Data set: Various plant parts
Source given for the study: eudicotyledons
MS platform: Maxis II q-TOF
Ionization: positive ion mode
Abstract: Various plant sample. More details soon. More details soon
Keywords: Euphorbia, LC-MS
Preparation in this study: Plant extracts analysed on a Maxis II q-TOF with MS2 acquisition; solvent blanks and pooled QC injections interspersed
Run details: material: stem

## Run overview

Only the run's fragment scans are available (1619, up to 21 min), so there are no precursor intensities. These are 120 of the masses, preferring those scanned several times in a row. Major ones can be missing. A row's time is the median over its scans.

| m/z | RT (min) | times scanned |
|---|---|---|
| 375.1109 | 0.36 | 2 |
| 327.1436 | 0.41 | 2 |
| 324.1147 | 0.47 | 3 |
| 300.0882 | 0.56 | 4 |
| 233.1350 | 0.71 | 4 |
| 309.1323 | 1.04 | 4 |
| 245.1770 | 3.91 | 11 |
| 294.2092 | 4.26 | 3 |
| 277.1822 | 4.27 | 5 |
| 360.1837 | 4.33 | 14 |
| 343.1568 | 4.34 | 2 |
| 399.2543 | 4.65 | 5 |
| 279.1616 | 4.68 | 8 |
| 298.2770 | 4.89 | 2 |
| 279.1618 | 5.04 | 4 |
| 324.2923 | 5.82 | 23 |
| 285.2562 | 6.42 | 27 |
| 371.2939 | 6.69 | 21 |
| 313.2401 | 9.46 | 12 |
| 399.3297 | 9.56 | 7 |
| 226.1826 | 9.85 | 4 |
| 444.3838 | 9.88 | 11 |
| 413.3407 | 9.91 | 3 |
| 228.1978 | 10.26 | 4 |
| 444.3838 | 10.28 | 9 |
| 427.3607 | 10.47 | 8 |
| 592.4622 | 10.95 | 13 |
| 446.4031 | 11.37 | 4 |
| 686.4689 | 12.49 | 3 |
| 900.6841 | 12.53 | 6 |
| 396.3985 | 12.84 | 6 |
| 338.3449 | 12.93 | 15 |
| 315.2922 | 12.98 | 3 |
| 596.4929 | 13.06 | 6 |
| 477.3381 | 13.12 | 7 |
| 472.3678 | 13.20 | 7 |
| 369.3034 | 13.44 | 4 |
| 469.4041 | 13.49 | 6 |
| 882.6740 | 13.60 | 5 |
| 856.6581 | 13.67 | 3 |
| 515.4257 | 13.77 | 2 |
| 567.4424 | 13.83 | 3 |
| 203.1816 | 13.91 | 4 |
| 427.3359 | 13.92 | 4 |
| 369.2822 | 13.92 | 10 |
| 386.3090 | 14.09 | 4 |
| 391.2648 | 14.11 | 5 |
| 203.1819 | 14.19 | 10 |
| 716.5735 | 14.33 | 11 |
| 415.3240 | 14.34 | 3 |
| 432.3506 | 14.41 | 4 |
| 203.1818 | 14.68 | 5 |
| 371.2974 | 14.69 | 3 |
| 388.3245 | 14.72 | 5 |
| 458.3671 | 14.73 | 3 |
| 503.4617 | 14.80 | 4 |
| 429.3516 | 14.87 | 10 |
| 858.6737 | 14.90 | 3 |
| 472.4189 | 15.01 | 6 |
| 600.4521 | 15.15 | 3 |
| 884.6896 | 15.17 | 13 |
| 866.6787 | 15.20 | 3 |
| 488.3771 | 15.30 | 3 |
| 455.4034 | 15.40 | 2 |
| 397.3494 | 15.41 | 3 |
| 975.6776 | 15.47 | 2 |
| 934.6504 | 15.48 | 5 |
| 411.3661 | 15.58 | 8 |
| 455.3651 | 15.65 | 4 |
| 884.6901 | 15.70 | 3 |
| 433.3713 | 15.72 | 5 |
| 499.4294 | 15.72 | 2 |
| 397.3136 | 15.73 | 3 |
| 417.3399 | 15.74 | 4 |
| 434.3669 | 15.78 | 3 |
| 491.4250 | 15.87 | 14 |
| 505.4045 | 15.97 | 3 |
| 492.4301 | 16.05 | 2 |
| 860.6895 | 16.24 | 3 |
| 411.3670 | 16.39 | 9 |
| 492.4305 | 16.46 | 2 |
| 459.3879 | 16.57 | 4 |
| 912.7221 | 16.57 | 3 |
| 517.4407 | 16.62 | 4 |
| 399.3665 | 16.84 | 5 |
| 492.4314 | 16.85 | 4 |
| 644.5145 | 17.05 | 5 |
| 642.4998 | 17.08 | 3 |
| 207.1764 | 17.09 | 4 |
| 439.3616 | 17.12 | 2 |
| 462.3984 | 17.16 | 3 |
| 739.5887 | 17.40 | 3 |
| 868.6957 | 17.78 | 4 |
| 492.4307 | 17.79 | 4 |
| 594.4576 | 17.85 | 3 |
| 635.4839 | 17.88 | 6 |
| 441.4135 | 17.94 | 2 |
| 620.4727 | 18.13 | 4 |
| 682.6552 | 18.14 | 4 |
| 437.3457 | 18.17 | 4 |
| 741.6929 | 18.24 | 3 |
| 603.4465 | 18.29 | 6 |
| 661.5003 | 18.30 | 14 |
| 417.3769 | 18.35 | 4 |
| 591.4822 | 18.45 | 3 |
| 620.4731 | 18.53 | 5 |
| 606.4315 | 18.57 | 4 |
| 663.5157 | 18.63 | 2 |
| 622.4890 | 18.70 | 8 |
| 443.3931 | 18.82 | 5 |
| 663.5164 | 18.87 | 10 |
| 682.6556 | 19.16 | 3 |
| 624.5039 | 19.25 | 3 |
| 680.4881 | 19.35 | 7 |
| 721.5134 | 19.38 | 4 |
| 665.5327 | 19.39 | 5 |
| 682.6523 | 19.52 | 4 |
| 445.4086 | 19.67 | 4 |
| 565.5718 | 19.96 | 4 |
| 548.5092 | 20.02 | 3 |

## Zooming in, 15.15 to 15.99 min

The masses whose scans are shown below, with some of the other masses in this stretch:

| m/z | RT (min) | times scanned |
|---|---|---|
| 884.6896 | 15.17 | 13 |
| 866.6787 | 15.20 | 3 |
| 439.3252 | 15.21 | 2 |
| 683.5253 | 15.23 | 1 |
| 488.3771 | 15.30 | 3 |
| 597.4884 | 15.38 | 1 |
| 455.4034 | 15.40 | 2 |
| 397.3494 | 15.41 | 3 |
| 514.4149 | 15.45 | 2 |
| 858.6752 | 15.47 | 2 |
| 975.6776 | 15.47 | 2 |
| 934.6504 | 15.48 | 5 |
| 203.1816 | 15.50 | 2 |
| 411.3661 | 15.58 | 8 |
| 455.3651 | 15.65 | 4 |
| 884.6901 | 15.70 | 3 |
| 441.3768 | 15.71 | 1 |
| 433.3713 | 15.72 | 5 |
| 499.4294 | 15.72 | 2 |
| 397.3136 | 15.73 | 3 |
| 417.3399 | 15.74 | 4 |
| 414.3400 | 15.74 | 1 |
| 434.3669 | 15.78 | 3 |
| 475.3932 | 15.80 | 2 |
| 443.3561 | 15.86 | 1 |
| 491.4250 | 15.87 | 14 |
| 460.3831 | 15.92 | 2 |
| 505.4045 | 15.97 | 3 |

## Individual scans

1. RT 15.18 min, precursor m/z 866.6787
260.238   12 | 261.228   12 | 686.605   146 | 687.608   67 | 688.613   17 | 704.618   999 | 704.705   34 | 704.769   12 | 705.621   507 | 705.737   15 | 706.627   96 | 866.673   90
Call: Tentatively the lipid HexCer 44:3;O5 (C50H93NO11, [M+H-H2O]+).
Fragment ions: 686.605 = C44H80NO4+; 704.618 = C44H82NO5+; 866.673 = precursor

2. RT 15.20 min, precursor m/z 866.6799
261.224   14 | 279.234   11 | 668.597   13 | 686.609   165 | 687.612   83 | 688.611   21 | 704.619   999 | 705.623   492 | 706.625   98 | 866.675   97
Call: Tentatively the lipid HexCer 44:3;O5 (C50H93NO11, [M+H-H2O]+).
Fragment ions: 686.609 = C44H80NO4+; 704.619 = C44H82NO5+; 866.675 = precursor

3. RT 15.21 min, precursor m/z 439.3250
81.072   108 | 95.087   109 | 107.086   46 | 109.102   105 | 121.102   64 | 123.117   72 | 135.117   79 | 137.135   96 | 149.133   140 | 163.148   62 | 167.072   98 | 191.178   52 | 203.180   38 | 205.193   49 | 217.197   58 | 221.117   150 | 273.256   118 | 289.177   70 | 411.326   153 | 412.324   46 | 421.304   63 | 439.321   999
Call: Ion formula C29H43O3+; adduct and structure open.
Candidates for C29H42O3 [M+H]+, with the chance of each: CC(C)=CCCC(C)=CCCC(C)=CCCC1(C)CCc2c(C=O)c(O)c(C)c(C)c2O1: 0.17; CC(C)=CCCC(C)=CCCC(C)=CCCC1(C)CCc2c(C)c(OC=O)cc(C)c2O1: 0.03; CC(C)=CCCC(C)=CCCC(C)=CCCC1(C)CCc2c(C)c(O)c(C=O)c(C)c2O1: 0.03; not listed: 0.77
Fragment ions: 95.087 = C7H11+; 107.086 = C8H11+; 109.102 = C8H13+; 123.117 = C9H15+; 135.117 = C10H15+; 163.148 = C12H19+; 167.072 = C9H11O3+; 191.178 = C14H23+; 203.180 = C15H23+; 205.193 = C15H25+; 217.197 = C16H25+; 221.117 = C13H17O3+; 273.256 = C20H33+; 289.177 = C18H25O3+; 411.326 = C28H43O2+; 439.321 = precursor

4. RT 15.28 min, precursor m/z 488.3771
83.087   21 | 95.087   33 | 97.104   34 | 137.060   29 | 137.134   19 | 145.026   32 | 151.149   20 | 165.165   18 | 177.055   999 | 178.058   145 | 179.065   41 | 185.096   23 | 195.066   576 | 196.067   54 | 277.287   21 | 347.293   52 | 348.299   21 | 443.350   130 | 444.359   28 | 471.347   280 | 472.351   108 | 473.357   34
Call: C30H50NO4+; most likely C30H46O4 as [M+NH4]+. No structure assigned.
Fragment ions: 177.055 = C10H9O3+; 195.066 = C10H11O4+; 347.293 = C23H39O2+; 443.350 = C29H47O3+; 471.347 = C30H47O4+

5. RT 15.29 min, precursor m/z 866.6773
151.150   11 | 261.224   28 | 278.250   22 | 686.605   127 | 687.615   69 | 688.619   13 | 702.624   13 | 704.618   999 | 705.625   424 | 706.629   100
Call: Tentatively the lipid HexCer 44:3;O5 (C50H93NO11, [M+H-H2O]+).
Fragment ions: 686.605 = C44H80NO4+; 687.615 = C41H83O7+; 704.618 = C44H82NO5+

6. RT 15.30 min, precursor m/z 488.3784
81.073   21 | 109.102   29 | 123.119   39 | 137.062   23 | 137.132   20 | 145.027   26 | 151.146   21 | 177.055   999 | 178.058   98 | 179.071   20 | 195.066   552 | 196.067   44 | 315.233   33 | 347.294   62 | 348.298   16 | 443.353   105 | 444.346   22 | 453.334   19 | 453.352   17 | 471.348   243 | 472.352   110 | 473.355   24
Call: C30H50NO4+; most likely C30H46O4 as [M+NH4]+. No structure assigned.
Fragment ions: 177.055 = C10H9O3+; 195.066 = C10H11O4+; 347.294 = C23H39O2+; 443.353 = C29H47O3+; 471.348 = C30H47O4+

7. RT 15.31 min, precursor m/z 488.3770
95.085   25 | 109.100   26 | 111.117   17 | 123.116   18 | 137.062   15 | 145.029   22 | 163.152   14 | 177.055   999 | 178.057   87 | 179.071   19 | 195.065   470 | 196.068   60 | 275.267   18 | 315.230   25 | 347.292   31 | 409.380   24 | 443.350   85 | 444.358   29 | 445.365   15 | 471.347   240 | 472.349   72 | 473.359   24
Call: C30H50NO4+; most likely C30H46O4 as [M+NH4]+. No structure assigned.
Fragment ions: 177.055 = C10H9O3+; 195.065 = C10H11O4+; 443.350 = C29H47O3+; 471.347 = C30H47O4+

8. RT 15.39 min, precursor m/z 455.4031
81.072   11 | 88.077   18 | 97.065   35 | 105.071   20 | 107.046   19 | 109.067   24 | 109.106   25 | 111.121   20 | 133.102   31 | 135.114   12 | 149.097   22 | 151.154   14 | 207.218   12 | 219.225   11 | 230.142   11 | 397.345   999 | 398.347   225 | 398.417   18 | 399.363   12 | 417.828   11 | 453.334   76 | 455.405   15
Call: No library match. Ranked ion formulas (unconfirmed): C30H51N2O+, score 0.08.

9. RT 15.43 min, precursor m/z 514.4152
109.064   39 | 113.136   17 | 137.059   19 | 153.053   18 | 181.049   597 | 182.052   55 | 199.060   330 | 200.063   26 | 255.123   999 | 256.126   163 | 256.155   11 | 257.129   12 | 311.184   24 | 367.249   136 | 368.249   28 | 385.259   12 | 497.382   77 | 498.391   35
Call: Tentative composition C29H56NO6+. This scan alone may not settle the call.
Fragment ions: 181.049 = C9H9O4+; 199.060 = C9H11O5+; 255.123 = C13H19O5+; 497.382 = C29H53O6+

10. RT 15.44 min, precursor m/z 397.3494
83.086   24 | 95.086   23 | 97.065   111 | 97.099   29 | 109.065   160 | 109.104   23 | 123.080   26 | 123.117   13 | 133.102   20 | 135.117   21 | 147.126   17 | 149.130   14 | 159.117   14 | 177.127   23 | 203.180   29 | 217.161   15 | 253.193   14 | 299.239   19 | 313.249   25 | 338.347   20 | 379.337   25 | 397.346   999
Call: C28H45O+; most likely C28H44O as [M+H]+. No structure assigned. Class: Steroids and steroid derivatives.
Fragment ions: 83.086 = C6H11+; 95.086 = C7H11+; 97.065 = C6H9O+; 97.099 = C7H13+; 109.065 = C7H9O+; 123.080 = C8H11O+; 123.117 = C9H15+; 133.102 = C10H13+; 135.117 = C10H15+; 159.117 = C12H15+; 177.127 = C12H17O+; 203.180 = C15H23+; 217.161 = C15H21O+; 253.193 = C19H25+; 299.239 = C21H31O+; 313.249 = C22H33O+; 379.337 = C28H43+; 397.346 = precursor

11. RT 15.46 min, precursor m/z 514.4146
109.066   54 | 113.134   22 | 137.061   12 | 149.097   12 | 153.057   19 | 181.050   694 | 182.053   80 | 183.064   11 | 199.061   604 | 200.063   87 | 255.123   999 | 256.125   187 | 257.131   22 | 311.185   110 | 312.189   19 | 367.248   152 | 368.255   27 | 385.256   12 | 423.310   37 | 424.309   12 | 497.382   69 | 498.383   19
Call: Tentative composition C29H56NO6+. This scan alone may not settle the call.
Fragment ions: 109.066 = C7H9O+; 181.050 = C9H9O4+; 199.061 = C9H11O5+; 255.123 = C13H19O5+; 497.382 = C29H53O6+

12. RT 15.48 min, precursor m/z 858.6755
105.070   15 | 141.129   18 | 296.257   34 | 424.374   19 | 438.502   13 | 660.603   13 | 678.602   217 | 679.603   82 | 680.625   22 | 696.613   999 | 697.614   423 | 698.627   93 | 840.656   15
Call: Tentatively the lipid HexCer 42:2;O5 (C48H91NO11, [M+H]+). This scan alone may not settle the call.
Fragment ions: 678.602 = C42H80NO5+; 696.613 = C42H82NO6+; 698.627 = C42H84NO6+

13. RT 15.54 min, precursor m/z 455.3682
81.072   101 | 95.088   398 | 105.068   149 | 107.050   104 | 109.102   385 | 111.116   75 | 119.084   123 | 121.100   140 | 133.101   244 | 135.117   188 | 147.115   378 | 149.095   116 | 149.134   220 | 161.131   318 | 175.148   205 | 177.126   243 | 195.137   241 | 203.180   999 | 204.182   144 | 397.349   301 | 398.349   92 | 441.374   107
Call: Tentative composition C29H47N2O2+. This scan alone may not settle the call.
Fragment ions: 105.068 = C8H9+; 107.050 = C7H7O+; 109.102 = C8H13+; 111.116 = C8H15+; 119.084 = C9H11+; 133.101 = C10H13+; 135.117 = C10H15+; 147.115 = C11H15+; 149.095 = C10H13O+; 161.131 = C12H17+; 175.148 = C13H19+; 177.126 = C12H17O+; 195.137 = C12H19O2+; 203.180 = C15H23+; 397.349 = C28H45O+

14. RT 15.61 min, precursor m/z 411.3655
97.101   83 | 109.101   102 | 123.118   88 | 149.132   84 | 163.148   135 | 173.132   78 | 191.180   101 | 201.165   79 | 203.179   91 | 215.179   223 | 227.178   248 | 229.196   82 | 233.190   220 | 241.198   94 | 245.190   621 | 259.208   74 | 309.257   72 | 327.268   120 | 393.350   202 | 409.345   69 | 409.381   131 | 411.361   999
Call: Ion formula C29H47O+; adduct and structure open. Class: Steroids and steroid derivatives.
Fragment ions: 97.101 = C7H13+; 109.101 = C8H13+; 123.118 = C9H15+; 163.148 = C12H19+; 173.132 = C13H17+; 191.180 = C14H23+; 201.165 = C15H21+; 203.179 = C15H23+; 215.179 = C16H23+; 227.178 = C17H23+; 229.196 = C17H25+; 233.190 = C16H25O+; 245.190 = C17H25O+; 309.257 = C23H33+; 327.268 = C23H35O+; 393.350 = C29H45+; 411.361 = precursor

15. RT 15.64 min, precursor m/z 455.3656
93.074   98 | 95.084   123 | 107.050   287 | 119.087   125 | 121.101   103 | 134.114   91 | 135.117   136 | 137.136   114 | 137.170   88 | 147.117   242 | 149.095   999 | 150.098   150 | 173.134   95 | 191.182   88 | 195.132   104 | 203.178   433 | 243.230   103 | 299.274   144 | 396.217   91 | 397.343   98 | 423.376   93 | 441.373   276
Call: Tentative composition C29H47N2O2+. This scan alone may not settle the call.
Fragment ions: 95.084 = C7H11+; 107.050 = C7H7O+; 119.087 = C9H11+; 135.117 = C10H15+; 147.117 = C11H15+; 149.095 = C10H13O+; 173.134 = C13H17+; 203.178 = C15H23+; 243.230 = C15H31O2+; 299.274 = C22H35+; 397.343 = C28H45O+

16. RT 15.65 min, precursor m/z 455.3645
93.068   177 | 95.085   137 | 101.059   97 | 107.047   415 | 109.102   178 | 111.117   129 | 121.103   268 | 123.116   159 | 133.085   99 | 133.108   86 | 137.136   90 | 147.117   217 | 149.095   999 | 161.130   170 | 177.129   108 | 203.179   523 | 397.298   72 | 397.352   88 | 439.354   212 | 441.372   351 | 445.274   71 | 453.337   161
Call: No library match. Formula: undetermined. By mass alone: 111.117 C8H15+, 109.102 C8H13+.

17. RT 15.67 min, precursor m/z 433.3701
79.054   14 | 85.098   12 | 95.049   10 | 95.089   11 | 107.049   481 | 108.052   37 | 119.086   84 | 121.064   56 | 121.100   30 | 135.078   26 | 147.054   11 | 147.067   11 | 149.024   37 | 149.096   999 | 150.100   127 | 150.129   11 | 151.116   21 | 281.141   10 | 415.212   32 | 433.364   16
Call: Tentative composition C28H49O3+.
Fragment ions: 107.049 = C7H7O+; 119.086 = C9H11+; 121.064 = C8H9O+; 149.096 = C10H13O+; 433.364 = precursor

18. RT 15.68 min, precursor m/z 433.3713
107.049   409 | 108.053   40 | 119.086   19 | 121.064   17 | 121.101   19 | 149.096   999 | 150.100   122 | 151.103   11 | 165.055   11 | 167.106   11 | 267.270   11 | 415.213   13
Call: Tentative composition C28H49O3+. This scan alone may not settle the call.
Fragment ions: 107.049 = C7H7O+; 149.096 = C10H13O+

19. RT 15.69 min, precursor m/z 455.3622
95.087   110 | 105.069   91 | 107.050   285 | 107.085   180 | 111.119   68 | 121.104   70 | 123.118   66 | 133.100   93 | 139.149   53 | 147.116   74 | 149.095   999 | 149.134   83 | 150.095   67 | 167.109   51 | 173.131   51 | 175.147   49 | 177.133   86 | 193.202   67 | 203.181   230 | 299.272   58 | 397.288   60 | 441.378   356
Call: Ion formula C29H47N2O2+; adduct and structure open. This ion alone may not settle the call.
Fragment ions: 105.069 = C8H9+; 107.050 = C7H7O+; 107.085 = C8H11+; 123.118 = C9H15+; 133.100 = C10H13+; 139.149 = C10H19+; 147.116 = C11H15+; 149.095 = C10H13O+; 173.131 = C13H17+; 175.147 = C13H19+; 203.181 = C15H23+; 397.288 = C25H37N2O2+

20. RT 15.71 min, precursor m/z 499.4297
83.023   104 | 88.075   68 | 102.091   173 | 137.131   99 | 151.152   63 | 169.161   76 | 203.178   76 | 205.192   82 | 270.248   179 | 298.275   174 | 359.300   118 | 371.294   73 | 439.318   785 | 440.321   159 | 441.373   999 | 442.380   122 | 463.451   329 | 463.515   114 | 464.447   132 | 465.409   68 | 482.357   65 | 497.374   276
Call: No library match. Formula: undetermined. Mass differences fit HCl to 463.451. By mass alone: 88.075 C4H10NO+, 83.023 C3H3N2O+.

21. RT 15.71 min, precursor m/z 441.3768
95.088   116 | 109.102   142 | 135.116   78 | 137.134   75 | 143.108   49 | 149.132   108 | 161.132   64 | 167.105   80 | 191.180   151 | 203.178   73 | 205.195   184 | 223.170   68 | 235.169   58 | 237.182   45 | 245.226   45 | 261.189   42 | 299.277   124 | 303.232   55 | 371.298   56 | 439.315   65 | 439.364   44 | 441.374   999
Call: Ion formula C30H49O2+; adduct and structure open.
Fragment ions: 109.102 = C8H13+; 135.116 = C10H15+; 137.134 = C10H17+; 161.132 = C12H17+; 167.105 = C10H15O2+; 191.180 = C14H23+; 203.178 = C15H23+; 205.195 = C15H25+; 223.170 = C14H23O2+; 235.169 = C15H23O2+; 237.182 = C15H25O2+; 245.226 = C18H29+; 303.232 = C20H31O2+; 371.298 = C25H39O2+; 441.374 = precursor

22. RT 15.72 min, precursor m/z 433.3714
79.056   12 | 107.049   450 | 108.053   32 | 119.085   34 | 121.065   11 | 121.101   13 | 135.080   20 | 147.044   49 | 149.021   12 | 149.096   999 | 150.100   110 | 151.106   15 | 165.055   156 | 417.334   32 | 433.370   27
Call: Tentative composition C28H49O3+. This scan alone may not settle the call.
Fragment ions: 107.049 = C7H7O+; 147.044 = C9H7O2+; 149.096 = C10H13O+; 165.055 = C9H9O3+; 433.370 = precursor

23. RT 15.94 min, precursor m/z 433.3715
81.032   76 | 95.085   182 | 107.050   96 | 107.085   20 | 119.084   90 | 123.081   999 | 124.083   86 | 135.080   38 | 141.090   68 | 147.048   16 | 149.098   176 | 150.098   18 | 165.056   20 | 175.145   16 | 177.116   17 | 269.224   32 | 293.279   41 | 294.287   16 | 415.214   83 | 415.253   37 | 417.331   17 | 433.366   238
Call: Tentative composition C28H49O3+. This scan alone may not settle the call.
Fragment ions: 81.032 = C5H5O+; 95.085 = C7H11+; 107.050 = C7H7O+; 119.084 = C9H11+; 123.081 = C8H11O+; 141.090 = C8H13O2+; 149.098 = C10H13O+; 433.366 = precursor

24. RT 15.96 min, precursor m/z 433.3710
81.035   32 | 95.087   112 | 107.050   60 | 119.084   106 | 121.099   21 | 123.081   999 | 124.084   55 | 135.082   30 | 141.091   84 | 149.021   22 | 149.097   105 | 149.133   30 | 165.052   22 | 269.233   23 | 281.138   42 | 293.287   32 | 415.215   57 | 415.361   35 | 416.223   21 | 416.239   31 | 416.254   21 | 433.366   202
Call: Tentative composition C28H49O3+. This scan alone may not settle the call.
Fragment ions: 95.087 = C7H11+; 107.050 = C7H7O+; 119.084 = C9H11+; 123.081 = C8H11O+; 141.091 = C8H13O2+; 149.097 = C10H13O+; 433.366 = precursor

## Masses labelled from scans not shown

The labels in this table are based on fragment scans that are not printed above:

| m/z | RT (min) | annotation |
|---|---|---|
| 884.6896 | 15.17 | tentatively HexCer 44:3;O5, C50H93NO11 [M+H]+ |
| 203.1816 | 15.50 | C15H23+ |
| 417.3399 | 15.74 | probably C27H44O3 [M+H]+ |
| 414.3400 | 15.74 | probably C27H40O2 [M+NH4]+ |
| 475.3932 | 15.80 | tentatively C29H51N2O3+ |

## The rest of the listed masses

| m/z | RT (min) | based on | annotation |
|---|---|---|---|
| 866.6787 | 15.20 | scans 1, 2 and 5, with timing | probably [M+H-H2O]+ of the molecule that gives 884.6896 (tentatively HexCer 44:3;O5) |
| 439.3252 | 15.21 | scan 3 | C29H43O3+ |
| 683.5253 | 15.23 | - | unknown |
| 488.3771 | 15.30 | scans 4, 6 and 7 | probably C30H46O4 [M+NH4]+ |
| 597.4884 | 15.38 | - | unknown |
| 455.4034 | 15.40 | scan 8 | unknown |
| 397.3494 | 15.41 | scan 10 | probably C28H44O [M+H]+ |
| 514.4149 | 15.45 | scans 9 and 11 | tentatively C29H56NO6+ |
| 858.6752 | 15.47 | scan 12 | tentatively HexCer 42:2;O5, C48H91NO11 [M+H]+ |
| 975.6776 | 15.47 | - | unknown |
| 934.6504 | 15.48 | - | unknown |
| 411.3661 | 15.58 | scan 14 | C29H47O+ |
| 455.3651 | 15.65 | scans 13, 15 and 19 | tentatively C29H47N2O2+ |
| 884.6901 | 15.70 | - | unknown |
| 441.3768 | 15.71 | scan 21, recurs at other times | C30H49O2+ (perhaps background, or a peak's tail) |
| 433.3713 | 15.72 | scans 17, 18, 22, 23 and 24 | tentatively C28H49O3+ |
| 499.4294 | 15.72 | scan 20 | unknown |
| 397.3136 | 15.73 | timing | probably [M+H]+ of the molecule that gives 414.3400 (C27H40O2) |
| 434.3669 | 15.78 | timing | probably [M+NH4]+ of the molecule that gives 417.3399 (C27H44O3) |
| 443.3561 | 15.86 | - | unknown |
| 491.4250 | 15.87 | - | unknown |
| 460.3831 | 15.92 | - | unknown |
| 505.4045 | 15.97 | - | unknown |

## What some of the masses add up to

- At 15.17 min, 2 masses probably come from one molecule, tentatively HexCer 44:3;O5 (C50H93NO11): 884.6896 [M+H]+ and 866.6787 [M+H-H2O]+.
- At 15.74 min, 2 masses probably come from one molecule, C27H44O3: 417.3399 [M+H]+ and 434.3669 [M+NH4]+.
- At 15.74 min, 2 masses probably come from one molecule, C27H40O2: 414.3400 [M+NH4]+ and 397.3136 [M+H]+.